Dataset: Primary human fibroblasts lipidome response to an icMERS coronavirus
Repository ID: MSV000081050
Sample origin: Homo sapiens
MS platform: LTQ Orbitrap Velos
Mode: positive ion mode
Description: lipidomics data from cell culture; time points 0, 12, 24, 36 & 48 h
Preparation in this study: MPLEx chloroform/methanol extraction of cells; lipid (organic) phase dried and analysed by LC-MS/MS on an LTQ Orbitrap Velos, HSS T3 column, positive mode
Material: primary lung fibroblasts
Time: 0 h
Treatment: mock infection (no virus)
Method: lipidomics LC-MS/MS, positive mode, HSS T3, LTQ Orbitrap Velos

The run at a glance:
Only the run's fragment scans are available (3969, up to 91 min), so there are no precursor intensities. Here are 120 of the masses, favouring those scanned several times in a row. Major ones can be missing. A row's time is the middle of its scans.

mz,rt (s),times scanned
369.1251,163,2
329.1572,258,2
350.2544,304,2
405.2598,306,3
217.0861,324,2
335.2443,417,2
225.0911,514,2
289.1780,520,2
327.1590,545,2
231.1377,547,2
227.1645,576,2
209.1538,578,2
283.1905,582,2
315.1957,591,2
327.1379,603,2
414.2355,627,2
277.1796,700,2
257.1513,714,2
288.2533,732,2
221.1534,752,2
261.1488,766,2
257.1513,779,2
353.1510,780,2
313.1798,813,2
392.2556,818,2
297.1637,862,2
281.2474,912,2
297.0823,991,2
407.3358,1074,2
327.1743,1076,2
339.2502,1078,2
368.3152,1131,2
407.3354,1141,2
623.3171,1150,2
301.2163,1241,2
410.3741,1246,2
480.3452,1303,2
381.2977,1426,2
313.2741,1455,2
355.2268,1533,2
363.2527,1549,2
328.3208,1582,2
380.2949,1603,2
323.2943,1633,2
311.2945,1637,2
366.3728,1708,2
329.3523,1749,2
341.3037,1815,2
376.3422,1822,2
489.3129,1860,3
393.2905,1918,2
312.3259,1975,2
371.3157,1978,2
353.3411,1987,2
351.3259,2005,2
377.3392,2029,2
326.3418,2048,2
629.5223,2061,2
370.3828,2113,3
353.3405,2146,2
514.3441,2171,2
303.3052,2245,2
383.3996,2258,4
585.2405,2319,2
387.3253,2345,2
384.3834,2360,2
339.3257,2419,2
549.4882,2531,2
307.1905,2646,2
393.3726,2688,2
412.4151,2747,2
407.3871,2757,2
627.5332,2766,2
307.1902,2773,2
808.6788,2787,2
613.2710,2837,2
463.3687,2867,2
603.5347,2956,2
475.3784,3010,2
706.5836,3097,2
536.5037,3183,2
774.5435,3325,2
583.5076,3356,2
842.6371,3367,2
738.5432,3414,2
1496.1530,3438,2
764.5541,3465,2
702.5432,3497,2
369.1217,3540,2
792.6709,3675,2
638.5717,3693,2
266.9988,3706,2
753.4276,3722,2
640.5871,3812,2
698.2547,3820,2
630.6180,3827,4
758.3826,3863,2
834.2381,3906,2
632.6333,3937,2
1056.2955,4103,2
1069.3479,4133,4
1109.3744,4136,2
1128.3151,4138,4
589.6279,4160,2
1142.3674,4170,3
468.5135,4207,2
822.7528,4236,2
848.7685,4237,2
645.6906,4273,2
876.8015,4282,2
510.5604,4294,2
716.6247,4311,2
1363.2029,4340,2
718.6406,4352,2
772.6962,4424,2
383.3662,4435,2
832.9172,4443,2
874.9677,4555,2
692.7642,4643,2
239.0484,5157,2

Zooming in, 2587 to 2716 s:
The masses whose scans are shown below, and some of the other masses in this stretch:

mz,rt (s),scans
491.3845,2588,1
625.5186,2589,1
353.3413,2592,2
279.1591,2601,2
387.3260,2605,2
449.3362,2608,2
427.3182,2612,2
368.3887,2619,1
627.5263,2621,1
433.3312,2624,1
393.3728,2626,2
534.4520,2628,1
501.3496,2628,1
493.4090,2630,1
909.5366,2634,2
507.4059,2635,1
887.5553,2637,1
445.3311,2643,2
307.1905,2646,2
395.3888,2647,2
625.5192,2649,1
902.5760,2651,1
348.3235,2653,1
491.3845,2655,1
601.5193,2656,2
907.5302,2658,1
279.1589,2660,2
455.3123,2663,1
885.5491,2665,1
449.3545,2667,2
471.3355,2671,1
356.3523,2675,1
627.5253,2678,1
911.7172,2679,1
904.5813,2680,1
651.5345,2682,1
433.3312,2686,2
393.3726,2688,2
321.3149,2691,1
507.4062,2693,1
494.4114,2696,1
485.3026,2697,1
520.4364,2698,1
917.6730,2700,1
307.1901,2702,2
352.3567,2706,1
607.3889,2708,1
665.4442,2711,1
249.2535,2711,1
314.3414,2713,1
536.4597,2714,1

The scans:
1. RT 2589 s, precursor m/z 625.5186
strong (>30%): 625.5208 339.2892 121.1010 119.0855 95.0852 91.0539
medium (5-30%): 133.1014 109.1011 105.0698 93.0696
Likely formula C41H70O5 ([M+H-H2O]+, ion C41H69O4+). (p = 0.97). Class: Glycerolipids.
Annotated peaks: 91.0539 C7H7+; 93.0696 C7H9+; 95.0852 C7H11+; 105.0698 C8H9+; 109.1011 C8H13+; 119.0855 C9H11+; 121.1010 C9H13+; 133.1014 C10H13+; 339.2892 C21H39O3+; 625.5208 precursor

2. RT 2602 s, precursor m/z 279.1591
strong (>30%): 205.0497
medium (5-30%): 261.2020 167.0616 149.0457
Ion formula C16H23O4+; adduct and structure open. A better scan would help confirm this. Some main peaks are unassigned, so the spectrum may be mixed.

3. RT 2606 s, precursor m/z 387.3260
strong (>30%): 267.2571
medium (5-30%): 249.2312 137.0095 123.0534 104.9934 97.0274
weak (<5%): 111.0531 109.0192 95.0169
Ion formula C26H43O2+; adduct and structure open. A better scan would help confirm this. Some main peaks are unassigned, so the spectrum may be mixed.

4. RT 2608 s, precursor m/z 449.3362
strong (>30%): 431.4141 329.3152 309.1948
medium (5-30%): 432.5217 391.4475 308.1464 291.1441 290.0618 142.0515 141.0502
Tentative composition C26H45N2O4+. A better scan would help confirm this. Some main peaks are unassigned, so the spectrum may be mixed.

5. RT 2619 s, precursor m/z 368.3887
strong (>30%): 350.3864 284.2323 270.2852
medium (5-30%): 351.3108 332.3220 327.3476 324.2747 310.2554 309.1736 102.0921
Tentative composition C24H50NO+. A better scan would help confirm this.

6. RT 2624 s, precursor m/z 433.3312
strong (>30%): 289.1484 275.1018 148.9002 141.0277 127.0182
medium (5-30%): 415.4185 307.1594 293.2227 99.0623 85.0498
Tentative composition C27H45O4+. A better scan would help confirm this. Some main peaks are unassigned, so the spectrum may be mixed.

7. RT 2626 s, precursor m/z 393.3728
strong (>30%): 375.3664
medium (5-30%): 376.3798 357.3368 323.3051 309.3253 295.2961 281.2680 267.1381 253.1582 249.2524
Tentative composition C26H49O2+.

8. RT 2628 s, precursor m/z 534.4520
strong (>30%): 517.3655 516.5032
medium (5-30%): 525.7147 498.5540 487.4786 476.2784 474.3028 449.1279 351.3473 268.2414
Tentative composition C33H60NO4+. A better scan would help confirm this. Some main peaks are unassigned, so the spectrum may be mixed.

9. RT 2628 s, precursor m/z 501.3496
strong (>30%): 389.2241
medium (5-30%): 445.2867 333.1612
Likely formula C31H49O3P ([M+H]+, ion C31H50O3P+). (p = 0.97). Class: Benzene and substituted derivatives.
Annotated peaks: 333.1612 C19H26O3P+; 389.2241 C23H34O3P+; 445.2867 C27H42O3P+

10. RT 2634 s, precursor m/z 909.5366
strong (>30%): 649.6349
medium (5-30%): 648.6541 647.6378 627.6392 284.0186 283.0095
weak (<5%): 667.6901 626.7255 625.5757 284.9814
Tentative composition C47H81NaO13P+. The selected precursor is its M+2 isotope peak.

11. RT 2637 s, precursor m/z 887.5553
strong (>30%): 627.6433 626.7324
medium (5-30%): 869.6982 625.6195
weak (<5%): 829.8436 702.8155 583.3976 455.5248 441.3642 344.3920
Tentative composition C47H82O13P+. The selected precursor is its M+2 isotope peak.

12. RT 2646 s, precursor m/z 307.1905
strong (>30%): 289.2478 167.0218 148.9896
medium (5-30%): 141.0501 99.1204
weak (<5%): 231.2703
Ion formula C18H27O4+; adduct and structure open. A better scan would help confirm this. Some main peaks are unassigned, so the spectrum may be mixed.

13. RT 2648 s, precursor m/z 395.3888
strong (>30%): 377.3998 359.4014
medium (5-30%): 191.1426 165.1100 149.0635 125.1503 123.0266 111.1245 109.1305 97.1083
Ion formula C26H51O2+; adduct and structure open. A better scan would help confirm this. Some main peaks are unassigned, so the spectrum may be mixed.

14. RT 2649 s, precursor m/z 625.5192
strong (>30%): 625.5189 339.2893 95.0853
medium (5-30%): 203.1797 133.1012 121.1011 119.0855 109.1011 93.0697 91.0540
Likely formula C41H70O5 ([M+H-H2O]+, ion C41H69O4+). (p = 0.98). Class: Glycerolipids.
Annotated peaks: 91.0540 C7H7+; 93.0697 C7H9+; 95.0853 C7H11+; 109.1011 C8H13+; 119.0855 C9H11+; 121.1011 C9H13+; 133.1012 C10H13+; 203.1797 C15H23+; 339.2893 C21H39O3+; 625.5189 precursor

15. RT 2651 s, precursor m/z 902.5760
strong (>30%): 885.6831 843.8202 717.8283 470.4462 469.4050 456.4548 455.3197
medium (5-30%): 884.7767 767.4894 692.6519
Tentative composition C47H85NO13P+. Another ion of the same compound would help confirm this.

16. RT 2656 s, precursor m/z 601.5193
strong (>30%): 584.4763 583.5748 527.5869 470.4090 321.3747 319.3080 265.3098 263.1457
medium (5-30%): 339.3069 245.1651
Tentative composition C39H69O4+. Some main peaks are unassigned, so the spectrum may be mixed.

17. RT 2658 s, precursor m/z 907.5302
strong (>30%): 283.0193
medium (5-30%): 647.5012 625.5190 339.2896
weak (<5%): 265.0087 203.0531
Likely formula C47H81O13P ([M+Na]+, ion C47H81NaO13P+). (p = 0.98). Class: Glycerophospholipids.
Annotated peaks: 265.0087 C6H11NaO8P+; 283.0193 C6H13NaO9P+; 339.2896 C21H39O3+

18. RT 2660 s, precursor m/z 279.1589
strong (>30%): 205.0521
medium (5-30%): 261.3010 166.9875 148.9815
Tentative composition C16H23O4+. Some main peaks are unassigned, so the spectrum may be mixed.

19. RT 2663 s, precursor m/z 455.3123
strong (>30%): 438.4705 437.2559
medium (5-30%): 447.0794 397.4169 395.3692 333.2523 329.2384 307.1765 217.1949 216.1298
Tentative composition C27H44NaO4+. A better scan would help confirm this.

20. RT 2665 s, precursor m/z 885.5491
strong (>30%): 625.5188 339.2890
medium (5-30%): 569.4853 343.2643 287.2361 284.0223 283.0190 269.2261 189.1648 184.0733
Likely formula C47H81O13P ([M+H]+, ion C47H82O13P+). (p = 0.95). Class: Glycerophospholipids.
Annotated peaks: 269.2261 C20H29+; 287.2361 C20H31O+; 339.2890 C21H39O3+; 343.2643 C23H35O2+

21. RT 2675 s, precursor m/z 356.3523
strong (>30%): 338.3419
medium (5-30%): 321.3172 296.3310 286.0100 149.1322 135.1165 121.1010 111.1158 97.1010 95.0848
Ion formula C22H46NO2+; adduct and structure open. (p = 0.97).
Annotated peaks: 95.0848 C7H11+; 97.1010 C7H13+; 111.1158 C8H15+; 121.1010 C9H13+; 135.1165 C10H15+; 149.1322 C11H17+; 296.3310 C20H42N+; 338.3419 C22H44NO+

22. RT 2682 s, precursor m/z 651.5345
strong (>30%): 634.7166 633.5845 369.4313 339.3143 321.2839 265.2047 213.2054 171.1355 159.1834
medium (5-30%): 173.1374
Ion formula C43H71O4+; adduct and structure open. A better scan would help confirm this. Some main peaks are unassigned, so the spectrum may be mixed.

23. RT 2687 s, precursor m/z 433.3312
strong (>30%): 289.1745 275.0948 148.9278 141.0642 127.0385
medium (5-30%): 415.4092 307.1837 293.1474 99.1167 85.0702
Tentative composition C27H45O4+. A better scan would help confirm this. Some main peaks are unassigned, so the spectrum may be mixed.

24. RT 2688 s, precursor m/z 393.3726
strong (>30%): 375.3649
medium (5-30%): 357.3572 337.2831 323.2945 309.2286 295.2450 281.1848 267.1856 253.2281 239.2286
Tentative composition C26H49O2+.

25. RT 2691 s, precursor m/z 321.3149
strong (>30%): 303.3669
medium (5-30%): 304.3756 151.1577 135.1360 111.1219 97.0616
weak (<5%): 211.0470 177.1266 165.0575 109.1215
Tentative composition C22H41O+. A better scan would help confirm this. Some main peaks are unassigned, so the spectrum may be mixed.

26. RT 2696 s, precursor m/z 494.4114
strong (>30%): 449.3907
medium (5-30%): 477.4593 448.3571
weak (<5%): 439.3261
Mass differences fit CH3NO to 449.3907. Ranked ion formulas (unconfirmed): C32H52N3O+ 0.14.

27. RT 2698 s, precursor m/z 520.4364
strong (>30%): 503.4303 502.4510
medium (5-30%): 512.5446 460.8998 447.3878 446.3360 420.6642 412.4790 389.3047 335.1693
Tentative composition C32H58NO4+.

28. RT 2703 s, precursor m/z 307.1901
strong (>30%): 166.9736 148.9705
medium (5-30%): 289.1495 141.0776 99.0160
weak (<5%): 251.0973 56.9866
Ion formula C18H27O4+; adduct and structure open. A better scan would help confirm this. Some main peaks are unassigned, so the spectrum may be mixed.

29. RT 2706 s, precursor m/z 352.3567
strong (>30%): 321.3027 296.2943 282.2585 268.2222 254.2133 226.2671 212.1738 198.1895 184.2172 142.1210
Mass differences fit C4H8 to 296.2943.

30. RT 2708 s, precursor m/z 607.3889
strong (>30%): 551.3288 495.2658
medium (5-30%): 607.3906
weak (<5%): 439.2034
Tentative composition C38H56O4P+. (p = 0.70).
Structure candidates for C38H55O4P [M+H]+, most likely first: CC(C)(C)c1ccc(OP(=O)(Oc2ccc(C(C)(C)C)cc2C(C)(C)C)Oc2ccc(C(C)(C)C)cc2C(C)(C)C)cc1 (in silico) 14%; none of these 86%
Annotated peaks: 439.2034 C26H32O4P+; 495.2658 C30H40O4P+; 551.3288 C34H48O4P+; 607.3906 precursor

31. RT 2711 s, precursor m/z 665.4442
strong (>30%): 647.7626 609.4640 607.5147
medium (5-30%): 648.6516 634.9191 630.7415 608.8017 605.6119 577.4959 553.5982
Tentative composition C39H58FN4O4+. A better scan would help confirm this. Some main peaks are unassigned, so the spectrum may be mixed.

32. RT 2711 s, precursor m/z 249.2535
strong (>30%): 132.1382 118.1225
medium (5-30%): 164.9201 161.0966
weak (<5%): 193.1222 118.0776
Fragments with one fitting formula: 132.1382 C7H18NO+, 118.1225 C6H16NO+.

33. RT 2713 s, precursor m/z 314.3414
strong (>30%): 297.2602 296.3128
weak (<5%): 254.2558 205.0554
Tentative composition C20H44NO+. A better scan would help confirm this.

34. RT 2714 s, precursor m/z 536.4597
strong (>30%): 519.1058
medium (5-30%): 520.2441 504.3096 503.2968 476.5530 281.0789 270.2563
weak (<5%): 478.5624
Reads as siloxane background ion. A better scan would help confirm this. (p = 0.93)

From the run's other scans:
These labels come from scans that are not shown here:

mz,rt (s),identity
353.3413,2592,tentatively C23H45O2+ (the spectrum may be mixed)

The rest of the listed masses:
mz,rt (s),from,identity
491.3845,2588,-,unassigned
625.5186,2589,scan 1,probably C41H70O5 [M+H-H2O]+
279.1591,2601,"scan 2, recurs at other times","probably C16H23O4+ (the spectrum may be mixed) (perhaps background, or a peak's tail)"
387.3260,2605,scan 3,probably C26H43O2+ (the spectrum may be mixed)
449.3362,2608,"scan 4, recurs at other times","tentatively C26H45N2O4+ (the spectrum may be mixed) (perhaps background, or a peak's tail)"
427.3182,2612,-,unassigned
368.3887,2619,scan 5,tentatively C24H50NO+
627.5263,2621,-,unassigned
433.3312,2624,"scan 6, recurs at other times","tentatively C27H45O4+ (the spectrum may be mixed) (perhaps background, or a peak's tail)"
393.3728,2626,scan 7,tentatively C26H49O2+
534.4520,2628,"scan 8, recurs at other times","tentatively C33H60NO4+ (the spectrum may be mixed) (perhaps background, or a peak's tail)"
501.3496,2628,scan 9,probably C31H49O3P [M+H]+
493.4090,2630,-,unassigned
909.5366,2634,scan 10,perhaps an isotope peak of C47H81NaO13P+
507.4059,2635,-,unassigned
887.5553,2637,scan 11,perhaps an isotope peak of C47H82O13P+
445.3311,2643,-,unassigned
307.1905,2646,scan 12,probably C18H27O4+ (the spectrum may be mixed)
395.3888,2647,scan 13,probably C26H51O2+ (the spectrum may be mixed)
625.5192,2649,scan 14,probably C41H70O5 [M+H-H2O]+
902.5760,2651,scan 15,tentatively C47H85NO13P+
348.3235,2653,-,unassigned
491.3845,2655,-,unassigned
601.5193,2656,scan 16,tentatively C39H69O4+ (the spectrum may be mixed)
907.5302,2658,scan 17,probably C47H81O13P [M+Na]+
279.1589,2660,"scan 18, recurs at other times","tentatively C16H23O4+ (the spectrum may be mixed) (perhaps background, or a peak's tail)"
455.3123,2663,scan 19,tentatively C27H44NaO4+
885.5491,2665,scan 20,probably C47H81O13P [M+H]+
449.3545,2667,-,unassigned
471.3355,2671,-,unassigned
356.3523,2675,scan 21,C22H46NO2+
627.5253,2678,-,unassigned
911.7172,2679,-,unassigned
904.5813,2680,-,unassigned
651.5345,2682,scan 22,probably C43H71O4+ (the spectrum may be mixed)
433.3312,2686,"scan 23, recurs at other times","tentatively C27H45O4+ (the spectrum may be mixed) (perhaps background, or a peak's tail)"
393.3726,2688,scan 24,tentatively C26H49O2+
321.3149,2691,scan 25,tentatively C22H41O+ (the spectrum may be mixed)
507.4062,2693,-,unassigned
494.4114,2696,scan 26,unassigned
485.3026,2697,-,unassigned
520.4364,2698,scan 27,tentatively C32H58NO4+
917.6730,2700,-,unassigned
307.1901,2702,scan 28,probably C18H27O4+ (the spectrum may be mixed)
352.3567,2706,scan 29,unassigned
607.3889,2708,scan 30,tentatively C38H56O4P+
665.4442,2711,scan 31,tentatively C39H58FN4O4+ (the spectrum may be mixed)
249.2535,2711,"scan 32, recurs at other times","unassigned (perhaps background, or a peak's tail)"
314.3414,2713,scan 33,tentatively C20H44NO+
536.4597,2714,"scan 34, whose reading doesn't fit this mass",unassigned